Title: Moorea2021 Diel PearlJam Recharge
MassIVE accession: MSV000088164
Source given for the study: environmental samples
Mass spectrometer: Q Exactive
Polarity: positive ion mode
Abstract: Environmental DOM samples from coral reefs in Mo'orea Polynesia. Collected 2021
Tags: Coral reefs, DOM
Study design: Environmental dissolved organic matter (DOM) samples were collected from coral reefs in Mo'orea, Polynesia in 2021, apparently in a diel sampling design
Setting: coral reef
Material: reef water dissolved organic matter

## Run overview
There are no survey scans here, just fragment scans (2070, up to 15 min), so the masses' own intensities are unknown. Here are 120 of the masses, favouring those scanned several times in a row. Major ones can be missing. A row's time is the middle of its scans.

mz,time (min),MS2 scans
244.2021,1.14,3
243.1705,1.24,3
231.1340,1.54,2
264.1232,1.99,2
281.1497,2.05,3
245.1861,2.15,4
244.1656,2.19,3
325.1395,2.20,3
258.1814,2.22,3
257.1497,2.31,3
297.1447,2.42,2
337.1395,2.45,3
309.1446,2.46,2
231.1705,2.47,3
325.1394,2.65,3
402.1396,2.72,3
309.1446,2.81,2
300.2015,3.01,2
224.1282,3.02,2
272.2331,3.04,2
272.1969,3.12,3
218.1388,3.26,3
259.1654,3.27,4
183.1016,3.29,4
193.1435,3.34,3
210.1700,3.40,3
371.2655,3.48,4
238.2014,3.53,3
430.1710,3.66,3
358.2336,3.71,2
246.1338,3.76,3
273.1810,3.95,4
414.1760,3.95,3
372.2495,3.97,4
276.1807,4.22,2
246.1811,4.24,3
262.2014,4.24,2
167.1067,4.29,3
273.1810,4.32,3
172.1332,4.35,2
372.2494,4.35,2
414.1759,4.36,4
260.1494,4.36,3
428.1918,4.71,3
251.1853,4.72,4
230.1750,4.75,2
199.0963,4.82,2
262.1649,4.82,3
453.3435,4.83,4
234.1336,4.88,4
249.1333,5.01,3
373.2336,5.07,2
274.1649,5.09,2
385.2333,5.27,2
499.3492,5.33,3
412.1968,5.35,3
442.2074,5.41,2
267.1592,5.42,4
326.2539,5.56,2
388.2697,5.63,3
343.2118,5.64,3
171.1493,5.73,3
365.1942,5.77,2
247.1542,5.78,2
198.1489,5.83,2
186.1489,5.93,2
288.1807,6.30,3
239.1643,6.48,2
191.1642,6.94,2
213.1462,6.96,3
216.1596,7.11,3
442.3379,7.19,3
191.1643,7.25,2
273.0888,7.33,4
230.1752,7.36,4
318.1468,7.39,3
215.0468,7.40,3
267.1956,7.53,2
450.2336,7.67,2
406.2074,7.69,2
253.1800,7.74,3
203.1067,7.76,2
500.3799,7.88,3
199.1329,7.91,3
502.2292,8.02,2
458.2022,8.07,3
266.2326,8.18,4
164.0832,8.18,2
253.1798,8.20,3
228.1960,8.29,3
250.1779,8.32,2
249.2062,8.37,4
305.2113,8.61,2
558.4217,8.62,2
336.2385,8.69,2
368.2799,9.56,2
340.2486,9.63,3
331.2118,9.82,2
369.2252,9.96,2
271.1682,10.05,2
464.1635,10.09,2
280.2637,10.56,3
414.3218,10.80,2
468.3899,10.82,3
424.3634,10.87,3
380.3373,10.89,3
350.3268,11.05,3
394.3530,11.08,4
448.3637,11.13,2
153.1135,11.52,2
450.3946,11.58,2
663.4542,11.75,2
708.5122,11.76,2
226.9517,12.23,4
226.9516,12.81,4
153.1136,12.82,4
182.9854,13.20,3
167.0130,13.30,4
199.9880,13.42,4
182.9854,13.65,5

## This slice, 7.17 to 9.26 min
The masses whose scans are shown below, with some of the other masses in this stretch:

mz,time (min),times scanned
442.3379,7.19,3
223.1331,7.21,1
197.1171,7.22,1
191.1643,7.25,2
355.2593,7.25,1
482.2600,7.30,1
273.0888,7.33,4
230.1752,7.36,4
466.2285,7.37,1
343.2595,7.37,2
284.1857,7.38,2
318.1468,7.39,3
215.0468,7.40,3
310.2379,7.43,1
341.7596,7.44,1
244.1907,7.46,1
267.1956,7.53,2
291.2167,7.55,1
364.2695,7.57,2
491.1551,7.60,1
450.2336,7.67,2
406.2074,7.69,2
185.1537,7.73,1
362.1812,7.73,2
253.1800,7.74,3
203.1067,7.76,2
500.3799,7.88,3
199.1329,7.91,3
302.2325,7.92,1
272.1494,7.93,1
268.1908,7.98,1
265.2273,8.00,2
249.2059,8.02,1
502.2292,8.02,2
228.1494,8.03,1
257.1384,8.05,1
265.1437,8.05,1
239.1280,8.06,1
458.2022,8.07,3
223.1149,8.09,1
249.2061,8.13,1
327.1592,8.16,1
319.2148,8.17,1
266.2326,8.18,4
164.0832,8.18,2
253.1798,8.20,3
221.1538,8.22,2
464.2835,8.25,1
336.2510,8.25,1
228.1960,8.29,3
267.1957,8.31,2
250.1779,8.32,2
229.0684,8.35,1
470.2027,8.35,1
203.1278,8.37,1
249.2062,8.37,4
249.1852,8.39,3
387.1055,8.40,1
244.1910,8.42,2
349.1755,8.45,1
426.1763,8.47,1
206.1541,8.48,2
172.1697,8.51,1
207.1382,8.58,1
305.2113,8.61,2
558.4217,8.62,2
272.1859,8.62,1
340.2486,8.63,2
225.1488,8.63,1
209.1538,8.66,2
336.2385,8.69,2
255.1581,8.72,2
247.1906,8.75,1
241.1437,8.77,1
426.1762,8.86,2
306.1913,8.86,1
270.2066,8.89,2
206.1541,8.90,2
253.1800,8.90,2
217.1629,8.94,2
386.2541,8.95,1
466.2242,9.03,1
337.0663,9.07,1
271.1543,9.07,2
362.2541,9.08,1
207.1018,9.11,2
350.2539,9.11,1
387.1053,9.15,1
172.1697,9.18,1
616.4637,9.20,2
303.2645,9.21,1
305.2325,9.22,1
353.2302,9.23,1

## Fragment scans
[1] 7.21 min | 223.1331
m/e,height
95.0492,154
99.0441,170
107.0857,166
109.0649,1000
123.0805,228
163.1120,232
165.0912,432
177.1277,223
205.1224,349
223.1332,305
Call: Composition C13H19O3+; not identified further. Estimated probability 1.00.
Annotated peaks: 223.1332: precursor | 205.1224: C13H17O2+ (H2O lost) | 177.1277: C12H17O+ (CH2O2 lost) | 165.0912: C10H13O2+ (C3H6O lost) | 163.1120: C11H15O+ (C2H4O2 lost) | 123.0805: C8H11O+ (C5H8O2 lost) | 109.0649: C7H9O+ (C6H10O2 lost) | 107.0857: C8H11+ (C5H8O3 lost) | 99.0441: C5H7O2+ (C8H12O lost) | 95.0492: C6H7O+ (C7H12O2 lost)

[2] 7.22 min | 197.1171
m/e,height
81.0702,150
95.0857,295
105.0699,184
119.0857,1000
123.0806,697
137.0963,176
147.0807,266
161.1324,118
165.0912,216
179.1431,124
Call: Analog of Methyl jasmonate (CCC=CCC1C(=O)CCC1CC(=O)OC); mass difference -28.0313, -C2H4. (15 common, 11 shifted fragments) That gives C11H16O3 ([M+H]+). Treat the relationship as a lead only.
Annotated peaks: 165.0912: C10H13O2+ (CH4O lost) | 147.0807: C10H11O+ | 137.0963: C9H13O+ (C2H4O2 lost) | 123.0806: C8H11O+ (C3H6O2 lost) | 119.0857: C9H11+ (C2H6O3 lost) | 105.0699: C8H9+ (C3H8O3 lost) | 95.0857: C7H11+ (C4H6O3 lost) | 81.0702: C6H9+ (C5H8O3 lost)

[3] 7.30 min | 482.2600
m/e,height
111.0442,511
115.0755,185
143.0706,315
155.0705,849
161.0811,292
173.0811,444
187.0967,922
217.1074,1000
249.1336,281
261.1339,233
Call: C21H40NO11+; most likely C21H36O11 as [M+NH4]+. No structure assigned. Estimated probability 0.95.
Annotated peaks: 261.1339: C12H21O6+ | 249.1336: C11H21O6+ | 217.1074: C10H17O5+ | 187.0967: C9H15O4+ | 173.0811: C8H13O4+ | 161.0811: C7H13O4+ | 155.0705: C8H11O3+ | 143.0706: C7H11O3+ | 115.0755: C6H11O2+ | 111.0442: C6H7O2+

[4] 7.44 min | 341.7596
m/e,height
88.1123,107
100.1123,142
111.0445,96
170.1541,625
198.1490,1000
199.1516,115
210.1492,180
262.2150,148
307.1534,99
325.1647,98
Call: By mass alone: 111.0445 C6H7O2+, 100.1123 C6H14N+, 88.1123 C5H14N+.

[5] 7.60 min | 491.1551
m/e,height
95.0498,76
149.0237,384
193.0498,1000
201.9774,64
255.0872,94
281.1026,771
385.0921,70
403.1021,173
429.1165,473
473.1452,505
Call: [M+H]+ of C24H26O11; a weak lead is O=C(OCCO)c1ccc(C(=O)OCCOC(=O)c2ccc(C(=O)OCCOCCO)cc2)cc1 or something close to it. Estimated probability 0.52.
Annotated peaks: 473.1452: C24H25O10+ (H2O lost) | 403.1021: C20H19O9+ (C4H8O2 lost) | 385.0921: C20H17O8+ (C4H10O3 lost) | 281.1026: C14H17O6+ | 255.0872: C12H15O6+ | 193.0498: C10H9O4+ | 149.0237: C8H5O3+ | 95.0498: C6H7O+
Candidates for C24H26O11 [M+H]+, with the chance of each: O=C(OCCO)c1ccc(C(=O)OCCOC(=O)c2ccc(C(=O)OCCOCCO)cc2)cc1 24% | something else 76%

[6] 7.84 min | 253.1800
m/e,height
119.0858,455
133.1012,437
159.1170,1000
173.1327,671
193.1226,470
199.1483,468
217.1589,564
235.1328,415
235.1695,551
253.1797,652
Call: Composition C15H25O3+; not identified further. May be an in-source fragment. Estimated probability 1.00.
Annotated peaks: 253.1797: precursor | 235.1695: C15H23O2+ (H2O lost) | 217.1589: C15H21O+ (2 H2O lost) | 199.1483: C15H19+ (3 H2O lost) | 193.1226: C12H17O2+ (C3H8O lost) | 173.1327: C13H17+ | 159.1170: C12H15+ | 133.1012: C10H13+ (C5H12O3 lost) | 119.0858: C9H11+ (C6H14O3 lost)

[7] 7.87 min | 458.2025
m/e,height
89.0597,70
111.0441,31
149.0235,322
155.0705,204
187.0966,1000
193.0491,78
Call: C21H32NO10+; most likely C21H28O10 as [M+NH4]+. No structure assigned. Estimated probability 0.97.
Annotated peaks: 193.0491: C10H9O4+ | 187.0966: C9H15O4+ | 155.0705: C8H11O3+ | 149.0235: C8H5O3+ | 89.0597: C4H9O2+

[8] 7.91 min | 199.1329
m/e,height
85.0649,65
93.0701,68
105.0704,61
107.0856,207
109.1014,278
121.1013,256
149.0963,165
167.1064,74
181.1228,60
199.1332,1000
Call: Composition C11H19O3+; not identified further. Estimated probability 1.00.
Annotated peaks: 199.1332: precursor | 181.1228: C11H17O2+ (H2O lost) | 167.1064: C10H15O2+ (CH4O lost) | 149.0963: C10H13O+ | 121.1013: C9H13+ (C2H6O3 lost) | 109.1014: C8H13+ (C3H6O3 lost) | 107.0856: C8H11+ (C3H8O3 lost) | 105.0704: C8H9+ | 93.0701: C7H9+ (C4H10O3 lost) | 85.0649: C5H9O+ (C6H10O2 lost)

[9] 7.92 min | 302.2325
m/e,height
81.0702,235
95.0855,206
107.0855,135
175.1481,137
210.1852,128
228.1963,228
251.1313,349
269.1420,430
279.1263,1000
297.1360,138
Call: Composition C16H32NO4+; not identified further. This scan alone may not settle the call. Much of the strong signal is not assigned to this ion.

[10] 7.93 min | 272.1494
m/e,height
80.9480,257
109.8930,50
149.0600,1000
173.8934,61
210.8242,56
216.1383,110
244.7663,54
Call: Composition C13H22NO5+; not identified further. Another ion of the same compound would help confirm this. Estimated probability 0.93.
Annotated peaks: 149.0600: C9H9O2+

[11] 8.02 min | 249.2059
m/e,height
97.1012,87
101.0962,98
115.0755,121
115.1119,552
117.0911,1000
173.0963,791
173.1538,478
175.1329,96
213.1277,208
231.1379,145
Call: C13H29O4+; most likely C13H28O4 as [M+H]+. No structure assigned. Estimated probability 0.93. Class: Organooxygen compounds.
Annotated peaks: 175.1329: C9H19O3+ (C4H10O lost) | 173.1538: C10H21O2+ (C3H8O2 lost) | 117.0911: C6H13O2+ (C7H16O2 lost) | 115.1119: C7H15O+ (C6H14O3 lost) | 115.0755: C6H11O2+ | 101.0962: C6H13O+ (C7H16O3 lost) | 97.1012: C7H13+

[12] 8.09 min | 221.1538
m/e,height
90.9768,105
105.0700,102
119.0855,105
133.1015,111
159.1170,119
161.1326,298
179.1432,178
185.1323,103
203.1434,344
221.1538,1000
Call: Composition C14H21O2+; not identified further. Estimated probability 0.99.
Annotated peaks: 221.1538: precursor | 203.1434: C14H19O+ (H2O lost) | 185.1323: C14H17+ (2 H2O lost) | 179.1432: C12H19O+ (C2H2O lost) | 161.1326: C12H17+ (C2H4O2 lost) | 159.1170: C12H15+ (C2H6O2 lost) | 133.1015: C10H13+ (C4H8O2 lost) | 119.0855: C9H11+ (C5H10O2 lost) | 105.0700: C8H9+ (C6H12O2 lost)

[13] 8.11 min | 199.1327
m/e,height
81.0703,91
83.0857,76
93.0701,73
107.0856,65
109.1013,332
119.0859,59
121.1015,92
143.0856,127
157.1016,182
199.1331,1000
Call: Composition C11H19O3+; not identified further. Estimated probability 1.00.
Annotated peaks: 199.1331: precursor | 121.1015: C9H13+ (C2H6O3 lost) | 119.0859: C9H11+ | 109.1013: C8H13+ (C3H6O3 lost) | 107.0856: C8H11+ (C3H8O3 lost) | 93.0701: C7H9+ (C4H10O3 lost) | 83.0857: C6H11+ (C5H8O3 lost) | 81.0703: C6H9+ (C5H10O3 lost)

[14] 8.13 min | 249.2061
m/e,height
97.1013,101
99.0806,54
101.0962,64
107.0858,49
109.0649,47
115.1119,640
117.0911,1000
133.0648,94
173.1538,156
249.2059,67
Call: C13H29O4+; most likely C13H28O4 as [M+H]+. No structure assigned. Estimated probability 0.98. Class: Organooxygen compounds.
Annotated peaks: 249.2059: precursor | 173.1538: C10H21O2+ (C3H8O2 lost) | 117.0911: C6H13O2+ (C7H16O2 lost) | 115.1119: C7H15O+ (C6H14O3 lost) | 109.0649: C7H9O+ | 107.0858: C8H11+ | 101.0962: C6H13O+ (C7H16O3 lost) | 99.0806: C6H11O+ | 97.1013: C7H13+

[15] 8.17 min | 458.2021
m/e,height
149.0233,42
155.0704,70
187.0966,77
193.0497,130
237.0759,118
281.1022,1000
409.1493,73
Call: C21H32NO10+; most likely C21H28O10 as [M+NH4]+. No structure assigned. Estimated probability 0.97.
Annotated peaks: 409.1493: C20H25O9+ | 281.1022: C14H17O6+ (C7H15NO4 lost) | 237.0759: C12H13O5+ | 193.0497: C10H9O4+ | 187.0966: C9H15O4+ | 155.0704: C8H11O3+ | 149.0233: C8H5O3+

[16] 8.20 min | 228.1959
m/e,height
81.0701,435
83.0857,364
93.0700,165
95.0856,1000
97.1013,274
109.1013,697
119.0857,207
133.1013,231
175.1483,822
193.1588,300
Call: Composition C13H26NO2+; not identified further. Estimated probability 1.00. Class: Fatty Acyls.
Annotated peaks: 193.1588: C13H21O+ (H2O + NH3 lost) | 175.1483: C13H19+ (2 H2O + NH3 lost) | 133.1013: C10H13+ | 119.0857: C9H11+ | 109.1013: C8H13+ (C5H13NO2 lost) | 97.1013: C7H13+ (C6H13NO2 lost) | 95.0856: C7H11+ (C6H15NO2 lost) | 93.0700: C7H9+ | 83.0857: C6H11+ (C7H15NO2 lost) | 81.0701: C6H9+ (C7H17NO2 lost)

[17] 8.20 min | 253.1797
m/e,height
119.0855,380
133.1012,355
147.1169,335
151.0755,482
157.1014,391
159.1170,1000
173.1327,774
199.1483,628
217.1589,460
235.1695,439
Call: C15H25O3+; most likely C15H24O3 as [M+H]+. No structure assigned. Estimated probability 0.83.
Annotated peaks: 235.1695: C15H23O2+ (H2O lost) | 217.1589: C15H21O+ (2 H2O lost) | 199.1483: C15H19+ (3 H2O lost) | 173.1327: C13H17+ | 159.1170: C12H15+ | 157.1014: C12H13+ | 151.0755: C9H11O2+ (C6H14O lost) | 147.1169: C11H15+ (C4H10O3 lost) | 133.1012: C10H13+ (C5H12O3 lost) | 119.0855: C9H11+ (C6H14O3 lost)

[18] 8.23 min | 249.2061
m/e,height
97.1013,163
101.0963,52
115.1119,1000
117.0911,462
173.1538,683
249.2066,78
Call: Composition C13H29O4+; not identified further. Estimated probability 1.00. Class: Organooxygen compounds.
Annotated peaks: 249.2066: precursor | 173.1538: C10H21O2+ (C3H8O2 lost) | 117.0911: C6H13O2+ (C7H16O2 lost) | 115.1119: C7H15O+ (C6H14O3 lost) | 101.0963: C6H13O+ (C7H16O3 lost) | 97.1013: C7H13+

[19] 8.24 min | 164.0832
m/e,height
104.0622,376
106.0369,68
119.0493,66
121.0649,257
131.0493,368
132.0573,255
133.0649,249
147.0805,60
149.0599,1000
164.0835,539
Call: The ion is best explained as C10H12O2+.
Annotated peaks: 164.0835: precursor | 149.0599: C9H9O2+ (CH3 lost) | 147.0805: C10H11O+ (HO lost) | 133.0649: C9H9O+ (CH3O lost) | 132.0573: C9H8O+• | 131.0493: C9H7O+ | 121.0649: C8H9O+ (C2H3O lost) | 119.0493: C8H7O+ (C2H5O lost) | 104.0622: C8H8+•

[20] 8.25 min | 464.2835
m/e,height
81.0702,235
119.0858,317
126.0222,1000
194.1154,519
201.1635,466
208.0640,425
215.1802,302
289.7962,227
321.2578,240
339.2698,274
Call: Likely Taurochenodeoxycholic acid, CC(CCC(=O)NCCS(=O)(=O)O)C1CCC2C3C(O)CC4CC(O)CCC4(C)C3CCC12C or a close isomer (C26H45NO6S, [M+H-2H2O]+). Estimated probability 0.89. Class: Steroids and steroid derivatives.
Annotated peaks: 321.2578: C24H33+ | 215.1802: C16H23+ | 208.0640: C7H14NO4S+ | 201.1635: C15H21+ | 126.0222: C2H8NO3S+ | 119.0858: C9H11+ | 81.0702: C6H9+
Candidates, with the chance of each: Taurochenodeoxycholic acid, CC(CCC(=O)NCCS(=O)(=O)O)C1CCC2C3C(O)CC4CC(O)CCC4(C)C3CCC12C as [M+H-2H2O]+ 45% | Taurodeoxycholic acid, CC(CCC(=O)NCCS(=O)(=O)O)C1CCC2C3CCC4CC(O)CCC4(C)C3CC(O)C12C as [M+H-2H2O]+ 6% | CC(CCC(=O)NCCS(=O)(=O)O)C1CCC2C3CCC4CC(=O)CCC4(C)C3CCC12C as [M+H-H2O]+ (in silico) 3% | something else 46%

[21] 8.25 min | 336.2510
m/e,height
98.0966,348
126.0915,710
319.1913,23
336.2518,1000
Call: By mass alone: 126.0915 C7H12NO+, 98.0966 C6H12N+.

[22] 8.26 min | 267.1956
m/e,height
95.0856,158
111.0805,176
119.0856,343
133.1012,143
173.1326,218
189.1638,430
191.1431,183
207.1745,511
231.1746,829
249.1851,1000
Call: Composition C16H27O3+; not identified further. Estimated probability 1.00.
Annotated peaks: 249.1851: C16H25O2+ (H2O lost) | 231.1746: C16H23O+ (2 H2O lost) | 207.1745: C14H23O+ (C2H4O2 lost) | 191.1431: C13H19O+ (C3H8O2 lost) | 189.1638: C14H21+ (C2H6O3 lost) | 173.1326: C13H17+ | 133.1012: C10H13+ (C6H14O3 lost) | 119.0856: C9H11+ (C7H16O3 lost) | 111.0805: C7H11O+ (C9H16O2 lost) | 95.0856: C7H11+ (C9H16O3 lost)

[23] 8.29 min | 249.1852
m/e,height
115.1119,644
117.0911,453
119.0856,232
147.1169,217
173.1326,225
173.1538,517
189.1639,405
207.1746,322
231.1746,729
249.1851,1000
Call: Composition C16H25O2+; not identified further. Estimated probability 1.00.
Annotated peaks: 249.1851: precursor | 231.1746: C16H23O+ (H2O lost) | 207.1746: C14H23O+ (C2H2O lost) | 189.1639: C14H21+ (C2H4O2 lost) | 173.1538: C10H21O2+ (C6H4 lost) | 173.1326: C13H17+ (C3H8O2 lost) | 147.1169: C11H15+ (C5H10O2 lost) | 119.0856: C9H11+ (C7H14O2 lost) | 117.0911: C6H13O2+ (C10H12 lost) | 115.1119: C7H15O+ (C9H10O lost)

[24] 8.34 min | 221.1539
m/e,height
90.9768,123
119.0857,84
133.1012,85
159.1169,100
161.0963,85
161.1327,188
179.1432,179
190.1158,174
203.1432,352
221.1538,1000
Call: Composition C14H21O2+; not identified further. Estimated probability 0.99.
Annotated peaks: 221.1538: precursor | 203.1432: C14H19O+ (H2O lost) | 179.1432: C12H19O+ (C2H2O lost) | 161.1327: C12H17+ (C2H4O2 lost) | 161.0963: C11H13O+ (C3H8O lost) | 159.1169: C12H15+ (C2H6O2 lost) | 133.1012: C10H13+ (C4H8O2 lost) | 119.0857: C9H11+ (C5H10O2 lost)

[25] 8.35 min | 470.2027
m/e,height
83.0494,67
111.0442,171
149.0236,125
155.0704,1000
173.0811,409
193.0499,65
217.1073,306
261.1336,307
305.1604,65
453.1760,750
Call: C22H32NO10+; most likely C22H28O10 as [M+NH4]+. No structure assigned. Estimated probability 0.93. Class: Carboxylic acids and derivatives.
Annotated peaks: 453.1760: C22H29O10+ (NH3 lost) | 305.1604: C14H25O7+ (C8H7NO3 lost) | 261.1336: C12H21O6+ | 217.1073: C10H17O5+ | 193.0499: C10H9O4+ | 173.0811: C8H13O4+ | 155.0704: C8H11O3+ | 149.0236: C8H5O3+ | 111.0442: C6H7O2+ | 83.0494: C5H7O+
Candidates for C22H28O10 [M+NH4]+, with the chance of each: O=C1CCCCC(=O)OCCOCCOC(=O)c2ccccc2C(=O)OCCOCCO1 43% | O=C1CCCCC(=O)OCCOCCOC(=O)c2cccc(c2)C(=O)OCCOCCO1 5% | O=C1CCCCC(=O)OCCOC(=O)c2ccccc2C(=O)OCCOCCOCCO1 (in silico) 4% | something else 48%

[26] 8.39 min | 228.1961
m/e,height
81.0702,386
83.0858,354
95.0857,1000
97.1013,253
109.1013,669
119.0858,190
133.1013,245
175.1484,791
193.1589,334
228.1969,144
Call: Composition C13H26NO2+; not identified further. Estimated probability 1.00.
Annotated peaks: 228.1969: precursor | 193.1589: C13H21O+ (H2O + NH3 lost) | 175.1484: C13H19+ (2 H2O + NH3 lost) | 133.1013: C10H13+ | 119.0858: C9H11+ | 109.1013: C8H13+ (C5H13NO2 lost) | 97.1013: C7H13+ (C6H13NO2 lost) | 95.0857: C7H11+ (C6H15NO2 lost) | 83.0858: C6H11+ (C7H15NO2 lost) | 81.0702: C6H9+ (C7H17NO2 lost)

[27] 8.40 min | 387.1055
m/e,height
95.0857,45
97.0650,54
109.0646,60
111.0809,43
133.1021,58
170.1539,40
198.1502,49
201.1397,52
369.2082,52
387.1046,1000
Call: Tentative composition C18H20NaO8+. Estimated probability 0.53.
Annotated peaks: 387.1046: precursor | 133.1021: C10H13+ | 111.0809: C7H11O+ | 109.0646: C7H9O+ | 97.0650: C6H9O+ | 95.0857: C7H11+

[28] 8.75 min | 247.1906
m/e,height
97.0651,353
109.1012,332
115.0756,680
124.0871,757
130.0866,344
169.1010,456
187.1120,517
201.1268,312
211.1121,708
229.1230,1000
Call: Composition C13H27O4+; not identified further. Another ion of the same compound would help confirm this.

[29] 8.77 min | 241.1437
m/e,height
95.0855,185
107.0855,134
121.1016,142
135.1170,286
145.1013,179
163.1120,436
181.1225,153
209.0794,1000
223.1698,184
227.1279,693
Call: C13H21O4+; most likely C13H20O4 as [M+H]+. No structure assigned. Estimated probability 0.84.
Annotated peaks: 227.1279: C12H19O4+ (CH2 lost) | 181.1225: C11H17O2+ (C2H4O2 lost) | 163.1120: C11H15O+ (C2H6O3 lost) | 145.1013: C11H13+ | 135.1170: C10H15+ (C3H6O4 lost) | 121.1016: C9H13+ (C4H8O4 lost) | 107.0855: C8H11+ (C5H10O4 lost) | 95.0855: C7H11+ (C6H10O4 lost)

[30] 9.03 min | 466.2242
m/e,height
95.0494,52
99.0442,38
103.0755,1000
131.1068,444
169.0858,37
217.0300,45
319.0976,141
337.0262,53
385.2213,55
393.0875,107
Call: By mass alone: 131.1068 C7H15O2+, 103.0755 C5H11O2+, 95.0494 C6H7O+.

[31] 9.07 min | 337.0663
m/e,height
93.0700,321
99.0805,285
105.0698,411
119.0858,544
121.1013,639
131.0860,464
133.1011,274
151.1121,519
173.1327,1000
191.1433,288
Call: By mass alone: 133.1011 C10H13+, 131.0860 C10H11+, 121.1013 C9H13+, 119.0858 C9H11+, 105.0698 C8H9+, 99.0805 C6H11O+, 93.0700 C7H9+. Formula candidates: C16H18O4PS+, score 0.45.

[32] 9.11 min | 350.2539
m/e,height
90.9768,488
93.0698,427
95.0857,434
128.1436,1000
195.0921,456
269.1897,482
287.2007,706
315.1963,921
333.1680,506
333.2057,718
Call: Tentative composition C17H36NO6+. This scan alone may not settle the call.

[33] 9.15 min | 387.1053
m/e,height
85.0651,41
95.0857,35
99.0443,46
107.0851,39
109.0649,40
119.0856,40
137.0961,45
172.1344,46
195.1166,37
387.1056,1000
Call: Tentative composition C18H20NaO8+. Estimated probability 0.56.
Annotated peaks: 387.1056: precursor | 195.1166: C15H15+ (C3H5NaO8 lost) | 137.0961: C9H13O+ | 119.0856: C9H11+ | 109.0649: C7H9O+ | 107.0851: C8H11+ | 99.0443: C5H7O2+ | 95.0857: C7H11+ | 85.0651: C5H9O+

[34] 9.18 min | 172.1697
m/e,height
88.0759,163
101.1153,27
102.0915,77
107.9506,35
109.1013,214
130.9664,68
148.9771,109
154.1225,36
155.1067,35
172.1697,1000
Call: C10H22NO+; most likely C10H21NO as [M+H]+. No structure assigned. This scan alone may not settle the call. Estimated probability 0.92.
Annotated peaks: 172.1697: precursor | 109.1013: C8H13+ | 102.0915: C5H12NO+ (C5H10 lost) | 88.0759: C4H10NO+ (C6H12 lost)
Candidates for C10H21NO [M+H]+, with the chance of each: Decanamide, CCCCCCCCCC(N)=O 11% | N,N-Dimethyloctanamide, CCCCCCCC(=O)N(C)C 6% | something else 83%

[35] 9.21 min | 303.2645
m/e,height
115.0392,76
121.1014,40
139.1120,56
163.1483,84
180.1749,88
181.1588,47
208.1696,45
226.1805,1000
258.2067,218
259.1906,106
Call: [M+NH4]+ of C16H31NO3; a weak lead is Gly-C14:0, CCCCCCCCCCCCCC(=O)NCC(=O)O or something close to it. Estimated probability 0.53.
Annotated peaks: 258.2067: C14H28NO3+ (C2H7N lost) | 226.1805: C13H24NO2+ | 208.1696: C13H22NO+ | 163.1483: C12H19+ | 139.1120: C9H15O+ | 115.0392: C5H7O3+
Candidates for C16H31NO3 [M+NH4]+, with the chance of each: Gly-C14:0, CCCCCCCCCCCCCC(=O)NCC(=O)O 9% | CC(C)NC(=O)CCCCCCCCCCCC(=O)O (in silico) 3% | something else 88%

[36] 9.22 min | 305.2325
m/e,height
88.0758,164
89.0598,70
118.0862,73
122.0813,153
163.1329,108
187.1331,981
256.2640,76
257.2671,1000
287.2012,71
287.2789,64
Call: By mass alone: 163.1329 C8H19O3+, 89.0598 C4H9O2+, 88.0758 C4H10NO+.

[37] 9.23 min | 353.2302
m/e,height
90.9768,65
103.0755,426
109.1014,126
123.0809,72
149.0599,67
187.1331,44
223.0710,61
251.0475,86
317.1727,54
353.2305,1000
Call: C18H34NaO5+; most likely C18H34O5 as [M+Na]+. No structure assigned. Another ion of the same compound would help confirm this. Estimated probability 0.88.
Annotated peaks: 353.2305: precursor | 187.1331: C10H19O3+ (C8H15NaO2 lost) | 149.0599: C9H9O2+ | 123.0809: C8H11O+ | 109.1014: C8H13+ | 103.0755: C5H11O2+

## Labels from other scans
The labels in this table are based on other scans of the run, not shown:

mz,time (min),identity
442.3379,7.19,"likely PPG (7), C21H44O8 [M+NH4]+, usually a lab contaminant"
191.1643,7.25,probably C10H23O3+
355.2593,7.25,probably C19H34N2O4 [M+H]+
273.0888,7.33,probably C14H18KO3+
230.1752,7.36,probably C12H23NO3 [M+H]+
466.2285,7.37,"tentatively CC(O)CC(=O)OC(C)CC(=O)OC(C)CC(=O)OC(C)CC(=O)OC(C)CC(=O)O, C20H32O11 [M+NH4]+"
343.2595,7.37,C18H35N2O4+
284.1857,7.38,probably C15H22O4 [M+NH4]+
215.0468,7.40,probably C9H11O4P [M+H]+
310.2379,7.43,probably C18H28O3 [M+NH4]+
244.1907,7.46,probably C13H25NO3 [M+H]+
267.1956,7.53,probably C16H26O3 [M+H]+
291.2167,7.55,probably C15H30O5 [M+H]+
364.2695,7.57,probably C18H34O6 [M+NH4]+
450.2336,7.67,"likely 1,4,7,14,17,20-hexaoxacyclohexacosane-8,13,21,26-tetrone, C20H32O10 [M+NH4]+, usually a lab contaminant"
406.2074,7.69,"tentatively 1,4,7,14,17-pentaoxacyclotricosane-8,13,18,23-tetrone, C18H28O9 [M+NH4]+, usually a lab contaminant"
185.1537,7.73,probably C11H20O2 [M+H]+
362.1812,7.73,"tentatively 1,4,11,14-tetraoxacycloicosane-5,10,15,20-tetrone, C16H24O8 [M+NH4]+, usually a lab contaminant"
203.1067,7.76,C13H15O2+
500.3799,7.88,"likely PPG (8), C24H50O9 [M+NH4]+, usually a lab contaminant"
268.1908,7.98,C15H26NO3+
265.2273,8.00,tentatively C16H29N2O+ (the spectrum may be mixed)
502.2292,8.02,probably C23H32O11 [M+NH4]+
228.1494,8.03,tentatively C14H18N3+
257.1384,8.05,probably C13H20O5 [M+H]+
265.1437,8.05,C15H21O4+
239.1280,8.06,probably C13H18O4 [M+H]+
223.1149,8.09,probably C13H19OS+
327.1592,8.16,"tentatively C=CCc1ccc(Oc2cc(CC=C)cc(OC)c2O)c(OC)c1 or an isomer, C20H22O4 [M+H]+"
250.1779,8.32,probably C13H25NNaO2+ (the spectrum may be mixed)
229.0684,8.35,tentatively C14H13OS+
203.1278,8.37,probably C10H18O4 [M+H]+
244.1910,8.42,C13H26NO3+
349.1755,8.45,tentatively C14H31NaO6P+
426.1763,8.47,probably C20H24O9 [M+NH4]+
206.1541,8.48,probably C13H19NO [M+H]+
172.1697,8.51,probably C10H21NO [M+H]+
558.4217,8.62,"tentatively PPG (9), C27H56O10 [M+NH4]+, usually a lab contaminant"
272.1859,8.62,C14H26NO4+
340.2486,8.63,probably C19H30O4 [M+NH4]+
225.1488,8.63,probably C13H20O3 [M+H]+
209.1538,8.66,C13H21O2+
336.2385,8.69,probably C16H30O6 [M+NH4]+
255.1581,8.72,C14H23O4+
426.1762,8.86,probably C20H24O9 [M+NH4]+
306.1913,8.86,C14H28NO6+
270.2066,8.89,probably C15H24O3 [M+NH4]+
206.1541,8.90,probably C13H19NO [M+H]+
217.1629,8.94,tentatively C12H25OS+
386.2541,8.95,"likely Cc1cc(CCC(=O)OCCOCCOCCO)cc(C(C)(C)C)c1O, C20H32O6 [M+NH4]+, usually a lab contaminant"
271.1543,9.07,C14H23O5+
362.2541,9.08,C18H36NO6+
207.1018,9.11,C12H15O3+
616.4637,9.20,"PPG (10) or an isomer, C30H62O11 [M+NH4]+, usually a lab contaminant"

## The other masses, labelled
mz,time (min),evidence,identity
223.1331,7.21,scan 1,C13H19O3+
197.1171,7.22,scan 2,probably C11H16O3 [M+H]+
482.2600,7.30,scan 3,probably C21H36O11 [M+NH4]+
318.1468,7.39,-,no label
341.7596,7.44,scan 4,no label
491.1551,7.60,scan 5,"tentatively O=C(OCCO)c1ccc(C(=O)OCCOC(=O)c2ccc(C(=O)OCCOCCO)cc2)cc1 or an isomer, C24H26O11 [M+H]+, usually a lab contaminant"
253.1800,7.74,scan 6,C15H25O3+
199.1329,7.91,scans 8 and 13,C11H19O3+
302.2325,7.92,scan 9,probably C16H32NO4+ (the spectrum may be mixed)
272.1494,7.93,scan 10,probably C13H22NO5+
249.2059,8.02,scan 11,probably C13H28O4 [M+H]+
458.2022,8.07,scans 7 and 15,probably C21H28O10 [M+NH4]+
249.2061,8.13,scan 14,probably C13H28O4 [M+H]+
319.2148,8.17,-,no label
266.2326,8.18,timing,probably [M+NH4]+ of the molecule that gives 249.2061 (C13H28O4)
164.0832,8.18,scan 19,C10H12O2+
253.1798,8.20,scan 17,probably C15H24O3 [M+H]+
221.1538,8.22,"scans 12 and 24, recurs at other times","C14H21O2+ (perhaps background, or a peak's tail)"
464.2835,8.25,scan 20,"likely Taurochenodeoxycholic acid or an isomer, C26H45NO6S [M+H-2H2O]+"
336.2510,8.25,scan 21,no label
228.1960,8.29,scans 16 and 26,C13H26NO2+
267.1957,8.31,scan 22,C16H27O3+
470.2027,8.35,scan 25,probably C22H28O10 [M+NH4]+
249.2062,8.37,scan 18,C13H29O4+
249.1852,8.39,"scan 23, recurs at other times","C16H25O2+ (perhaps background, or a peak's tail)"
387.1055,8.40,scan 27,tentatively C18H20NaO8+
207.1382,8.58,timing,probably [M+H-H2O]+ of the molecule that gives 225.1488 (C13H20O3)
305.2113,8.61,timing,probably [M+H-H2O]+ of the molecule that gives 340.2486 (C19H30O4)
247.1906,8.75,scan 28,probably C13H27O4+
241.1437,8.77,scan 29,probably C13H20O4 [M+H]+
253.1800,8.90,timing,probably [M+H]+ of the molecule that gives 270.2066 (C15H24O3)
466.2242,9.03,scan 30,no label
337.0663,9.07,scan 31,no label
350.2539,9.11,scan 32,tentatively C17H36NO6+
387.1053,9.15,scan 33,tentatively C18H20NaO8+
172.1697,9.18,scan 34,probably C10H21NO [M+H]+
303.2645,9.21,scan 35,"tentatively Gly-C14:0 or an isomer, C16H31NO3 [M+NH4]+"
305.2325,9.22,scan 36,no label
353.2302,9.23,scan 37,probably C18H34O5 [M+Na]+

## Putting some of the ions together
- At 8.13 min, 2 masses probably come from one molecule, C13H28O4: 249.2061 [M+H]+ and 266.2326 [M+NH4]+.
- At 8.63 min, 2 masses probably come from one molecule, C19H30O4: 340.2486 [M+NH4]+ and 305.2113 [M+H-H2O]+.
- At 8.63 min, 2 masses probably come from one molecule, C13H20O3: 225.1488 [M+H]+ and 207.1382 [M+H-H2O]+.
- At 8.89 min, 2 masses probably come from one molecule, C15H24O3: 270.2066 [M+NH4]+ and 253.1800 [M+H]+.